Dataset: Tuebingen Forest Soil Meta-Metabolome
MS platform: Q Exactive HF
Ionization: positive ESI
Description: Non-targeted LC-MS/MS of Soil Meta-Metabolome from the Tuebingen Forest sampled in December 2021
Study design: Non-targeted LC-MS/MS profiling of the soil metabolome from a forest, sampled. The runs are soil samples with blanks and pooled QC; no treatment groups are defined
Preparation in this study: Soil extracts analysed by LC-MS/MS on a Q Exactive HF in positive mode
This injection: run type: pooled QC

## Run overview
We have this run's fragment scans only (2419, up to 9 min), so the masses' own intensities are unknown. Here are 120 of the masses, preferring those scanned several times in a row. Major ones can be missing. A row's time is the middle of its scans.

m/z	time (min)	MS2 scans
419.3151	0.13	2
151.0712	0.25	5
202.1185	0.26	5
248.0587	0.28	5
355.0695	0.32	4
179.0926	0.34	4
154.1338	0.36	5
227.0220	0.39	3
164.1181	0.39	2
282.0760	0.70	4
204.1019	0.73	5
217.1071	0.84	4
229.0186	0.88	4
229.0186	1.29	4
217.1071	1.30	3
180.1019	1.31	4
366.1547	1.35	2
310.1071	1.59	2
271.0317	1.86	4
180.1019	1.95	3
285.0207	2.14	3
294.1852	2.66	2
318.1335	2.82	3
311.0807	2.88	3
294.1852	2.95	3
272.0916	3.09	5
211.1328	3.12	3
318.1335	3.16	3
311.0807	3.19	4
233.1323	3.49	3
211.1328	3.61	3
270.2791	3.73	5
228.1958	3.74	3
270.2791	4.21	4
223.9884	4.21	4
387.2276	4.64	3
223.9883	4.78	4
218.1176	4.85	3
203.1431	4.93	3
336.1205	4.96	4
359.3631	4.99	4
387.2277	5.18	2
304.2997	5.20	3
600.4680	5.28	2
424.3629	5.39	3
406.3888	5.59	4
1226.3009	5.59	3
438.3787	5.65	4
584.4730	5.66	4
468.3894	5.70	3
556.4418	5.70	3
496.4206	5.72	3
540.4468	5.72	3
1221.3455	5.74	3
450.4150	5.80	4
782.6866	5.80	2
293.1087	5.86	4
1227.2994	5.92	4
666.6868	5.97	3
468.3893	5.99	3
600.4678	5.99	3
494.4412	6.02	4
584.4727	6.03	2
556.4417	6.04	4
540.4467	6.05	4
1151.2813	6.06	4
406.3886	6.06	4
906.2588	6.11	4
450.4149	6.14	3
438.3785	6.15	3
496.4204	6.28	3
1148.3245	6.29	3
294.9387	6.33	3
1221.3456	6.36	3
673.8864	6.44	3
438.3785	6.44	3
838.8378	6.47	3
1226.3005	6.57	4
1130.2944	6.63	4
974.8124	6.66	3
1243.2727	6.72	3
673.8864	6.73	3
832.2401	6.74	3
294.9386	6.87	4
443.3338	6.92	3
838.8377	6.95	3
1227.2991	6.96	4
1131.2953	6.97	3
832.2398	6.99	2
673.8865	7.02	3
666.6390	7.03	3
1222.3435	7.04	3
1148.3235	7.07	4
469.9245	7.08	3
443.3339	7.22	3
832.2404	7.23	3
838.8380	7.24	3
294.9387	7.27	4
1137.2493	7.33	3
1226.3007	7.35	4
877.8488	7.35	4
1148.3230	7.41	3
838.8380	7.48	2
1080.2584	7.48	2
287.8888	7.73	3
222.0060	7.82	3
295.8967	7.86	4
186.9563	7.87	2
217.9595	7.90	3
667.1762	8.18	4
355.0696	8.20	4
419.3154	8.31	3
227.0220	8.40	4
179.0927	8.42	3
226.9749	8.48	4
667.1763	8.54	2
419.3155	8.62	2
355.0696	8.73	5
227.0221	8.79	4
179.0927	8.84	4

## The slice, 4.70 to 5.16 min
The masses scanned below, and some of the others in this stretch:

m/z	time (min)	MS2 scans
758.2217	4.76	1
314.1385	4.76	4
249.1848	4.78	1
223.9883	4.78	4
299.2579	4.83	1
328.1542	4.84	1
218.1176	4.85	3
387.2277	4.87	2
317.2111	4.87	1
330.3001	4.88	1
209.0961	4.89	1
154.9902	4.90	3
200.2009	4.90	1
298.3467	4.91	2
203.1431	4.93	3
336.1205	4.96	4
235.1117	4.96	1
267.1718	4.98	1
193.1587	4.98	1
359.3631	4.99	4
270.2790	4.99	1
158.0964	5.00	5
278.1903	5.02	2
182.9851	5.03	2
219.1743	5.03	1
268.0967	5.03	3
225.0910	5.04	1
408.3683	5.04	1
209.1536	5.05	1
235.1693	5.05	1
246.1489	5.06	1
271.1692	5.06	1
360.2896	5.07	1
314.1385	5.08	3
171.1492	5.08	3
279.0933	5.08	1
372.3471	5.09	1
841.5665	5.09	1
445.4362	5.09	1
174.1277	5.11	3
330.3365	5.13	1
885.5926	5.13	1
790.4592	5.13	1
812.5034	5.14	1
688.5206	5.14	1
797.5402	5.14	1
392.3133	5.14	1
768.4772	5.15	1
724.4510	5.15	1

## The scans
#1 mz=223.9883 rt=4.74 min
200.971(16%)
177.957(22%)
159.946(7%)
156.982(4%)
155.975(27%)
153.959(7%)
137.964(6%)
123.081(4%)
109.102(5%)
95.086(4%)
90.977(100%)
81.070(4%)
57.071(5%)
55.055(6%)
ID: Likely inorganic or metal-containing ion.

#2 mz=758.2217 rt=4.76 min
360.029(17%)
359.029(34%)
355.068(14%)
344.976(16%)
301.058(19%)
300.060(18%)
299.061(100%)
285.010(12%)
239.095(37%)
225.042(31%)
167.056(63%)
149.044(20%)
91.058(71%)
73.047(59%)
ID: Likely siloxane background ion.

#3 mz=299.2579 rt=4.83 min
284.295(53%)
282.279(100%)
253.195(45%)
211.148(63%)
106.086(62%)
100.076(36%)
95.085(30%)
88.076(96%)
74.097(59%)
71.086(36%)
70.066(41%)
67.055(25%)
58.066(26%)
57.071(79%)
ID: By mass alone: 95.085 C7H11+, 88.076 C4H10NO+, 74.097 C4H12N+, 71.086 C5H11+, 70.066 C4H8N+, 67.055 C5H7+. Possible markers: 70.066 (proline immonium).

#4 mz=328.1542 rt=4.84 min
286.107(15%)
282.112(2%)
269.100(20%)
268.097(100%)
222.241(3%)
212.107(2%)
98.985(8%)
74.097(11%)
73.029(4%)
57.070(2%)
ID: Ion C19H22NO4+, likely [M+H]+ of C19H21NO4; structure open.

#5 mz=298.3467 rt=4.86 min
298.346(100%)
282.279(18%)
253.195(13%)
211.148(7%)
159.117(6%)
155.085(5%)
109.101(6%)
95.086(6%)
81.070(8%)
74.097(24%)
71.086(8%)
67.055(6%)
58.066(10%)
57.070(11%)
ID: Ion formula C20H44N+; adduct and structure open.

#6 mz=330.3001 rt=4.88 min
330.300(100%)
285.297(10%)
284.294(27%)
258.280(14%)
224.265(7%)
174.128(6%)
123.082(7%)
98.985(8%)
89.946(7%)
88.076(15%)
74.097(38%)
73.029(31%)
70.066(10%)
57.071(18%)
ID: Ion formula C19H40NO3+; adduct and structure open.
Annotated peaks:
  57.071: C4H9+
  70.066: C4H8N+
  73.029: C3H5O2+
  74.097: C4H12N+
  88.076: C4H10NO+
  258.280: C16H36NO+
  330.300: C19H40NO3+ (precursor)

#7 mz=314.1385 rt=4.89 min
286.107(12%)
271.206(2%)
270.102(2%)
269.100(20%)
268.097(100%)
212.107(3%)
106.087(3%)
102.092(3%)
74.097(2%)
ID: Coumarin 314, CCOC(=O)c1cc2cc3c4c(c2oc1=O)CCCN4CCC3; C18H19NO4, [M+H]+. No standard was run.
Annotated peaks:
  268.097: C16H14NO3+
  286.107: C16H16NO4+
Chance of each structure for C18H19NO4 [M+H]+:
  Coumarin 314, CCOC(=O)c1cc2cc3c4c(c2oc1=O)CCCN4CCC3 91%
  none of these 9%

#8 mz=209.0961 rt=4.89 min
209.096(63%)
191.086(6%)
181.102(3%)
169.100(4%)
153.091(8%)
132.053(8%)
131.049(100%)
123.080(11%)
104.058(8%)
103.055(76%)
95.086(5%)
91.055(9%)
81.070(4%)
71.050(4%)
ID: Ion C15H13O+, likely [M+H]+ of C15H12O; structure open.
Annotated peaks:
  91.055: C7H7+
  103.055: C8H7+
  131.049: C9H7O+
  191.086: C15H11+
  209.096: C15H13O+ (precursor)
Chance of each structure for C15H12O [M+H]+:
  Chalcone, O=C(C=Cc1ccccc1)c1ccccc1 9%
  3,3-diphenylprop-1-en-1-one, O=C=CC(c1ccccc1)c1ccccc1 8%
  none of these 83%

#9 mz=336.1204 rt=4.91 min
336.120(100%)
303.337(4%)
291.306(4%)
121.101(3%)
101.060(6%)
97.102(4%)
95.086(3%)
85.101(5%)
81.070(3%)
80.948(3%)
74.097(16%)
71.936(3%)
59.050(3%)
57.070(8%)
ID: [M+Na]+ of C18H19NO4, probably Coumarin 314, CCOC(=O)c1cc2cc3c4c(c2oc1=O)CCCN4CCC3. Class: Coumarins and derivatives. This ion alone may not settle the call.
Annotated peaks:
  57.070: C4H9+
  59.050: C3H7O+
  74.097: C4H12N+
  81.070: C6H9+
  85.101: C6H13+
  95.086: C7H11+
  97.102: C7H13+
  101.060: C5H9O2+
  121.101: C9H13+
  336.120: C18H19NNaO4+ (precursor)

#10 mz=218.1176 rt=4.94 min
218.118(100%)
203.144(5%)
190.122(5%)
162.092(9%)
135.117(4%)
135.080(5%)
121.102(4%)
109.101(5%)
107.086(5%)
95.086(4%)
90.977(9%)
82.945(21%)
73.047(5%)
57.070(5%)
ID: Tentative composition C13H16NO2+.
Annotated peaks:
  57.070: C4H9+
  95.086: C7H11+
  107.086: C8H11+
  109.101: C8H13+
  121.102: C9H13+
  135.080: C9H11O+
  135.117: C10H15+
  162.092: C10H12NO+
  218.118: C13H16NO2+ (precursor)

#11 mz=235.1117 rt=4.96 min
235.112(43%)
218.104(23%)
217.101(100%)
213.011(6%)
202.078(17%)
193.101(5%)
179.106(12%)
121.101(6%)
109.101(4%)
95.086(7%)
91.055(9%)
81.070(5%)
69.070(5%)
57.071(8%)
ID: Ion C17H15O+, likely [M+H]+ of C17H14O; structure open.
Annotated peaks:
  69.070: C5H9+
  81.070: C6H9+
  91.055: C7H7+
  202.078: C16H10+•
  217.101: C17H13+
  235.112: C17H15O+ (precursor)

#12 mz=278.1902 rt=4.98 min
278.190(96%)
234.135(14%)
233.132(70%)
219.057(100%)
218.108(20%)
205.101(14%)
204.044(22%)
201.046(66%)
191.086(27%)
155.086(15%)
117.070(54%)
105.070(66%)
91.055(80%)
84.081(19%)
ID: Ion formula C20H24N+; adduct and structure open. Class: Dibenzocycloheptenes.
Annotated peaks:
  84.081: C5H10N+
  91.055: C7H7+
  105.070: C8H9+
  117.070: C9H9+
  155.086: C12H11+
  191.086: C15H11+
  205.101: C16H13+
  233.132: C18H17+
  278.190: C20H24N+ (precursor)

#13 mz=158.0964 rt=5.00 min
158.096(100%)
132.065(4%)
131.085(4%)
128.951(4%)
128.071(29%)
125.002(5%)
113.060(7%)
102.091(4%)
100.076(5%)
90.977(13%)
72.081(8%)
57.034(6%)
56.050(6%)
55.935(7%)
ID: Mass differences fit HCN to 131.085. By mass alone: 131.085 C10H11+.

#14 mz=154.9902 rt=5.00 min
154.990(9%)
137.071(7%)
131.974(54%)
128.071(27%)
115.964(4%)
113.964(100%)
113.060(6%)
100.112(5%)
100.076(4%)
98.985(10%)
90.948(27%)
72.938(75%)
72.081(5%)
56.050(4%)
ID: Likely inorganic or metal-containing ion.

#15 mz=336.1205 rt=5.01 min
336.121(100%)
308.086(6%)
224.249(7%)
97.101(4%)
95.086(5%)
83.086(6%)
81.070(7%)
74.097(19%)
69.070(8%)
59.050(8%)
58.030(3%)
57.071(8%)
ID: [M+Na]+ of C18H19NO4, probably Coumarin 314, CCOC(=O)c1cc2cc3c4c(c2oc1=O)CCCN4CCC3. Class: Coumarins and derivatives. This ion alone may not settle the call.
Annotated peaks:
  57.071: C4H9+
  59.050: C3H7O+
  69.070: C5H9+
  74.097: C4H12N+
  81.070: C6H9+
  83.086: C6H11+
  95.086: C7H11+
  97.101: C7H13+
  336.121: C18H19NNaO4+ (precursor)

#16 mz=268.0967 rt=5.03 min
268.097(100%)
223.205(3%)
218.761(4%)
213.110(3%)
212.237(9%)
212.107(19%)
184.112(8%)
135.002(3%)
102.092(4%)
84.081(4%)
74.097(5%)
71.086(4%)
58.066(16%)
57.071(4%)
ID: Tentative composition C16H14NO3+. Possibly formed in the source.

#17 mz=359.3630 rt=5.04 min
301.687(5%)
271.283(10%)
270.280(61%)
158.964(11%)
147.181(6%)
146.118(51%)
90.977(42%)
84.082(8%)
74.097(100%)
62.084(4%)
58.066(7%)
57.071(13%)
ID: Tentative formulas, best first: C21H47N2O2+, score 0.57. Assuming C21H47N2O2+: fragments: 270.280 C17H36NO+, 146.118 C7H16NO2+, 84.082 C5H10N+, 74.097 C4H12N+, 58.066 C3H8N+, 57.071 C4H9+.

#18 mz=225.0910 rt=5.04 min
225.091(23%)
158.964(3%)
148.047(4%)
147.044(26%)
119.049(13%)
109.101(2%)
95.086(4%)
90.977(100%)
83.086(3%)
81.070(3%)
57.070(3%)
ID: Ion C15H13O2+, likely [M+H]+ of C15H12O2; structure open. Much of the strong signal is not assigned to this ion.

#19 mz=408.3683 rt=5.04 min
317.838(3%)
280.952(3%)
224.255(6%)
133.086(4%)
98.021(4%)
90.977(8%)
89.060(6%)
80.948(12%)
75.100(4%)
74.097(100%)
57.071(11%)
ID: Tentative composition C22H50NO5+. The call may need more than this one scan.
Annotated peaks:
  57.071: C4H9+

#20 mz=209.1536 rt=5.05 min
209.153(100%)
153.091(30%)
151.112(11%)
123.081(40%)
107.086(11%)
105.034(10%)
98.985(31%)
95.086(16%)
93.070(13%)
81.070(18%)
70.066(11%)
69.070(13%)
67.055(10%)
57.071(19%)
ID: Mass differences fit C4H8 to 153.091. By mass alone: 151.112 C10H15O+, 123.081 C8H11O+, 107.086 C8H11+, 95.086 C7H11+, 93.070 C7H9+, 81.070 C6H9+, 69.070 C5H9+, 67.055 C5H7+.

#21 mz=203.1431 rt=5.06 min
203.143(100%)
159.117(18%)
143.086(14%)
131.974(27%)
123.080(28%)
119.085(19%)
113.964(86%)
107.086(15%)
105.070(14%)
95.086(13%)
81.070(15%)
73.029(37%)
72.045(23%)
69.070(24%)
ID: Ion formula C14H19O+; adduct and structure open.
Annotated peaks:
  69.070: C5H9+
  81.070: C6H9+
  95.086: C7H11+
  105.070: C8H9+
  107.086: C8H11+
  119.085: C9H11+
  123.080: C8H11O+
  143.086: C11H11+
  159.117: C12H15+
  203.143: C14H19O+ (precursor)

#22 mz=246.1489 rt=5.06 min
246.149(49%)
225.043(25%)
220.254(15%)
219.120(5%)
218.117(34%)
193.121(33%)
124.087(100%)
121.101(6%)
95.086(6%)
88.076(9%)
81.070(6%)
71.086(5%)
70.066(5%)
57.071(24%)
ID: Mass differences fit C2H4 to 218.117. By mass alone: 124.087 C6H10N3+, 121.101 C9H13+, 95.086 C7H11+, 88.076 C4H10NO+, 81.070 C6H9+, 71.086 C5H11+.

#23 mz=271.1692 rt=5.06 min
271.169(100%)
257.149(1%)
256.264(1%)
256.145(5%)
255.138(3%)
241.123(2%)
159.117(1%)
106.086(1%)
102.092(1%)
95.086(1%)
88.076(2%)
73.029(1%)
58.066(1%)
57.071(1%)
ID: By mass alone: 159.117 C12H15+, 106.086 C4H12NO2+, 95.086 C7H11+, 58.066 C3H8N+.

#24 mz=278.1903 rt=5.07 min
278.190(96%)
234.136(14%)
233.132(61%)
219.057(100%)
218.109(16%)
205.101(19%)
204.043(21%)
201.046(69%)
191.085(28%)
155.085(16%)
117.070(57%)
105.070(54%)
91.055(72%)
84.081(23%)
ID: Ion formula C20H24N+; adduct and structure open.
Annotated peaks:
  84.081: C5H10N+
  91.055: C7H7+
  105.070: C8H9+
  117.070: C9H9+
  191.085: C15H11+
  205.101: C16H13+
  218.109: C17H14+•
  233.132: C18H17+
  278.190: C20H24N+ (precursor)

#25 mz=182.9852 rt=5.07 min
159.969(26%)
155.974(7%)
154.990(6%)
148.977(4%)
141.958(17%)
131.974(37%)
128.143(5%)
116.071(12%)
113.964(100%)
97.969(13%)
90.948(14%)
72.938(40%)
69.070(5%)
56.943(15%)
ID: Likely inorganic or metal-containing ion.

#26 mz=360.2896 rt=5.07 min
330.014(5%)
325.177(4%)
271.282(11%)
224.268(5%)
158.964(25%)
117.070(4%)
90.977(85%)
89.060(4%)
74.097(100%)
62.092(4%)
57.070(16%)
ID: By mass alone: 74.097 C4H12N+, 57.070 C4H9+.

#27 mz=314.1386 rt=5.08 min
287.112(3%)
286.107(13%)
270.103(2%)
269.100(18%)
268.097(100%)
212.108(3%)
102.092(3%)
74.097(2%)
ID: [M+H]+ of C18H19NO4, probably Coumarin 314, CCOC(=O)c1cc2cc3c4c(c2oc1=O)CCCN4CCC3. Class: Coumarins and derivatives.
Annotated peaks:
  268.097: C16H14NO3+
  286.107: C16H16NO4+
Chance of each structure for C18H19NO4 [M+H]+:
  Coumarin 314, CCOC(=O)c1cc2cc3c4c(c2oc1=O)CCCN4CCC3 88%
  none of these 12%

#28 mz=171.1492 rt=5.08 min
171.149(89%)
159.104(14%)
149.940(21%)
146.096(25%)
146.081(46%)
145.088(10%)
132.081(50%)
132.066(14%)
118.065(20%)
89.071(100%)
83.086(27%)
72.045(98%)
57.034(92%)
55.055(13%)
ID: Ion C9H19N2O+, likely [M+H]+ of C9H18N2O; structure open.
Annotated peaks:
  55.055: C4H7+
  57.034: C3H5O+
  72.045: C3H6NO+
  83.086: C6H11+
  89.071: C3H9N2O+
  171.149: C9H19N2O+ (precursor)

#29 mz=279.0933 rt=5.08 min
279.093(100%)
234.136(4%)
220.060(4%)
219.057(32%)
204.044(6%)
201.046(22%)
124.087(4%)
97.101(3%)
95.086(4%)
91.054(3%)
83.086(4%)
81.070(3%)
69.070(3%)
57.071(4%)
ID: Tentative composition C18H16OP+.

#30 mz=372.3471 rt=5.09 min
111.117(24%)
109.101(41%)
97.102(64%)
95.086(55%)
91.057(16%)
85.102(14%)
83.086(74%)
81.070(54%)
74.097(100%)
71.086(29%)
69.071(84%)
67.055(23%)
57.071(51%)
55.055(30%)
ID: Ion formula C22H46NO3+; adduct and structure open.
Annotated peaks:
  55.055: C4H7+
  57.071: C4H9+
  67.055: C5H7+
  69.071: C5H9+
  71.086: C5H11+
  81.070: C6H9+
  83.086: C6H11+
  85.102: C6H13+
  95.086: C7H11+
  97.102: C7H13+
  109.101: C8H13+
  111.117: C8H15+

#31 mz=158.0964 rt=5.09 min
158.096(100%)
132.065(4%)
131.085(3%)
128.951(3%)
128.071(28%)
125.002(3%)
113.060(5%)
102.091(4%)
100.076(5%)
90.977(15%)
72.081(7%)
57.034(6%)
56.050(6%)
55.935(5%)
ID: No annotation.

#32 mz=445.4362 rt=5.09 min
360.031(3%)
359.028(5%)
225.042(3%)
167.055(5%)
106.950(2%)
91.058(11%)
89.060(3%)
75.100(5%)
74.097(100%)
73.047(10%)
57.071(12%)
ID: Tentative formulas, best first: C26H57N2O3+, score 0.47. By mass alone: 74.097 C4H12N+.

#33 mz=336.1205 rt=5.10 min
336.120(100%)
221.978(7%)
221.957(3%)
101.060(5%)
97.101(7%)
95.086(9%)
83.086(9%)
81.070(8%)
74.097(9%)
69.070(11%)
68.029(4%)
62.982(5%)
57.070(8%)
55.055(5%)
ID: [M+Na]+ of C18H19NO4, probably Coumarin 314, CCOC(=O)c1cc2cc3c4c(c2oc1=O)CCCN4CCC3. Class: Coumarins and derivatives. This ion alone may not settle the call.
Annotated peaks:
  55.055: C4H7+
  57.070: C4H9+
  69.070: C5H9+
  74.097: C4H12N+
  81.070: C6H9+
  83.086: C6H11+
  95.086: C7H11+
  97.101: C7H13+
  101.060: C5H9O2+
  336.120: C18H19NNaO4+ (precursor)

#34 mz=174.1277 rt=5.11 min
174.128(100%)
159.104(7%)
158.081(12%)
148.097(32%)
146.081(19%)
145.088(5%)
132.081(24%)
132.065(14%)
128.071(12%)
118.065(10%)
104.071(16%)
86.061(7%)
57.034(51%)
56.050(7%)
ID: Tentative composition C12H16N+. Much of the strong signal is not assigned to this ion.

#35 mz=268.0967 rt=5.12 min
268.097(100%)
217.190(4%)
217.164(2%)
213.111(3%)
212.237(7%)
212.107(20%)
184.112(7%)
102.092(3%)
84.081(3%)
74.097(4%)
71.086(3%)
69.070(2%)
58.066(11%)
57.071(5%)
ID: Tentative composition C16H14NO3+. Possibly formed in the source.

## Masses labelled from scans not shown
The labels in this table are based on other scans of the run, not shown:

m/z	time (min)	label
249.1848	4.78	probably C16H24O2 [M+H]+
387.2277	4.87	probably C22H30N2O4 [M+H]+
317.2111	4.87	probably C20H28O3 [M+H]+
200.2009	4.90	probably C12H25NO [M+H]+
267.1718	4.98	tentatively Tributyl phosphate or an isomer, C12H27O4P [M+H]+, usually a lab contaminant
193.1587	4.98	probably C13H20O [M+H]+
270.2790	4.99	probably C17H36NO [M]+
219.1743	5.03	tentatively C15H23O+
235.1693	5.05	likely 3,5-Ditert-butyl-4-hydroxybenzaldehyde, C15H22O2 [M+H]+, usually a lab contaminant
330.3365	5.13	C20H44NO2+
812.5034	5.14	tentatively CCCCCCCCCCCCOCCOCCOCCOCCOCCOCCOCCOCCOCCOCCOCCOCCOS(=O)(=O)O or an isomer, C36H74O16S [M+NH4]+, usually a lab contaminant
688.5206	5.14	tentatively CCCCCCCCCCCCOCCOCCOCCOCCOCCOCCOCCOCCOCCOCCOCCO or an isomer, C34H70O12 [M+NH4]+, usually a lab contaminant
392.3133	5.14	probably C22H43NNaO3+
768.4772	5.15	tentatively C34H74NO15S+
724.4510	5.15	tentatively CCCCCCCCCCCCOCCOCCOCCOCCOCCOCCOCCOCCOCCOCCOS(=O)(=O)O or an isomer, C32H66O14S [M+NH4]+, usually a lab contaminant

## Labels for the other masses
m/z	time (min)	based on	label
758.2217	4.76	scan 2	probably a siloxane background ion
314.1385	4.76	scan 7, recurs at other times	Coumarin 314, C18H19NO4 [M+H]+, usually a lab contaminant (perhaps background, or a peak's tail)
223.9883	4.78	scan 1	probably an inorganic or metal-containing ion
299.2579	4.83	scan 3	unlabelled
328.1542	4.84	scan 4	probably C19H21NO4 [M+H]+
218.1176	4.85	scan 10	tentatively C13H16NO2+
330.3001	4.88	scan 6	C19H40NO3+
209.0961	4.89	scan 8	probably C15H12O [M+H]+
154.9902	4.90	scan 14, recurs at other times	probably an inorganic or metal-containing ion (perhaps background, or a peak's tail)
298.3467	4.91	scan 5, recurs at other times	probably C20H44N+ (perhaps background, or a peak's tail)
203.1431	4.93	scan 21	C14H19O+
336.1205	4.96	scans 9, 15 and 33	likely Coumarin 314, C18H19NO4 [M+Na]+, usually a lab contaminant
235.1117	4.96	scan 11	probably C17H14O [M+H]+
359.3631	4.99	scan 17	unlabelled
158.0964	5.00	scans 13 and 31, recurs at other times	unlabelled (perhaps background, or a peak's tail)
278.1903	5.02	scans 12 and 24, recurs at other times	C20H24N+ (perhaps background, or a peak's tail)
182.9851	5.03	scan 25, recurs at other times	probably an inorganic or metal-containing ion (perhaps background, or a peak's tail)
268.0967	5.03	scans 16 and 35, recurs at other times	tentatively C16H14NO3+ (perhaps background, or a peak's tail)
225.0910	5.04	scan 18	probably C15H12O2 [M+H]+ (the spectrum may be mixed)
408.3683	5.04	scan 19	tentatively C22H50NO5+
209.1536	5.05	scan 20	unlabelled
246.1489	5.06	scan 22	unlabelled
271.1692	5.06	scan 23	unlabelled
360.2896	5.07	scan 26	unlabelled
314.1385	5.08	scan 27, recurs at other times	likely Coumarin 314, C18H19NO4 [M+H]+, usually a lab contaminant (perhaps background, or a peak's tail)
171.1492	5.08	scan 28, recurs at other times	probably C9H18N2O [M+H]+ (perhaps background, or a peak's tail)
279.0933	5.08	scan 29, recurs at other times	tentatively C18H16OP+ (perhaps background, or a peak's tail)
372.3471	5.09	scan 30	C22H46NO3+
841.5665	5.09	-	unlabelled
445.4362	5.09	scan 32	unlabelled
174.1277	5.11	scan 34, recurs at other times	tentatively C12H16N+ (the spectrum may be mixed) (perhaps background, or a peak's tail)
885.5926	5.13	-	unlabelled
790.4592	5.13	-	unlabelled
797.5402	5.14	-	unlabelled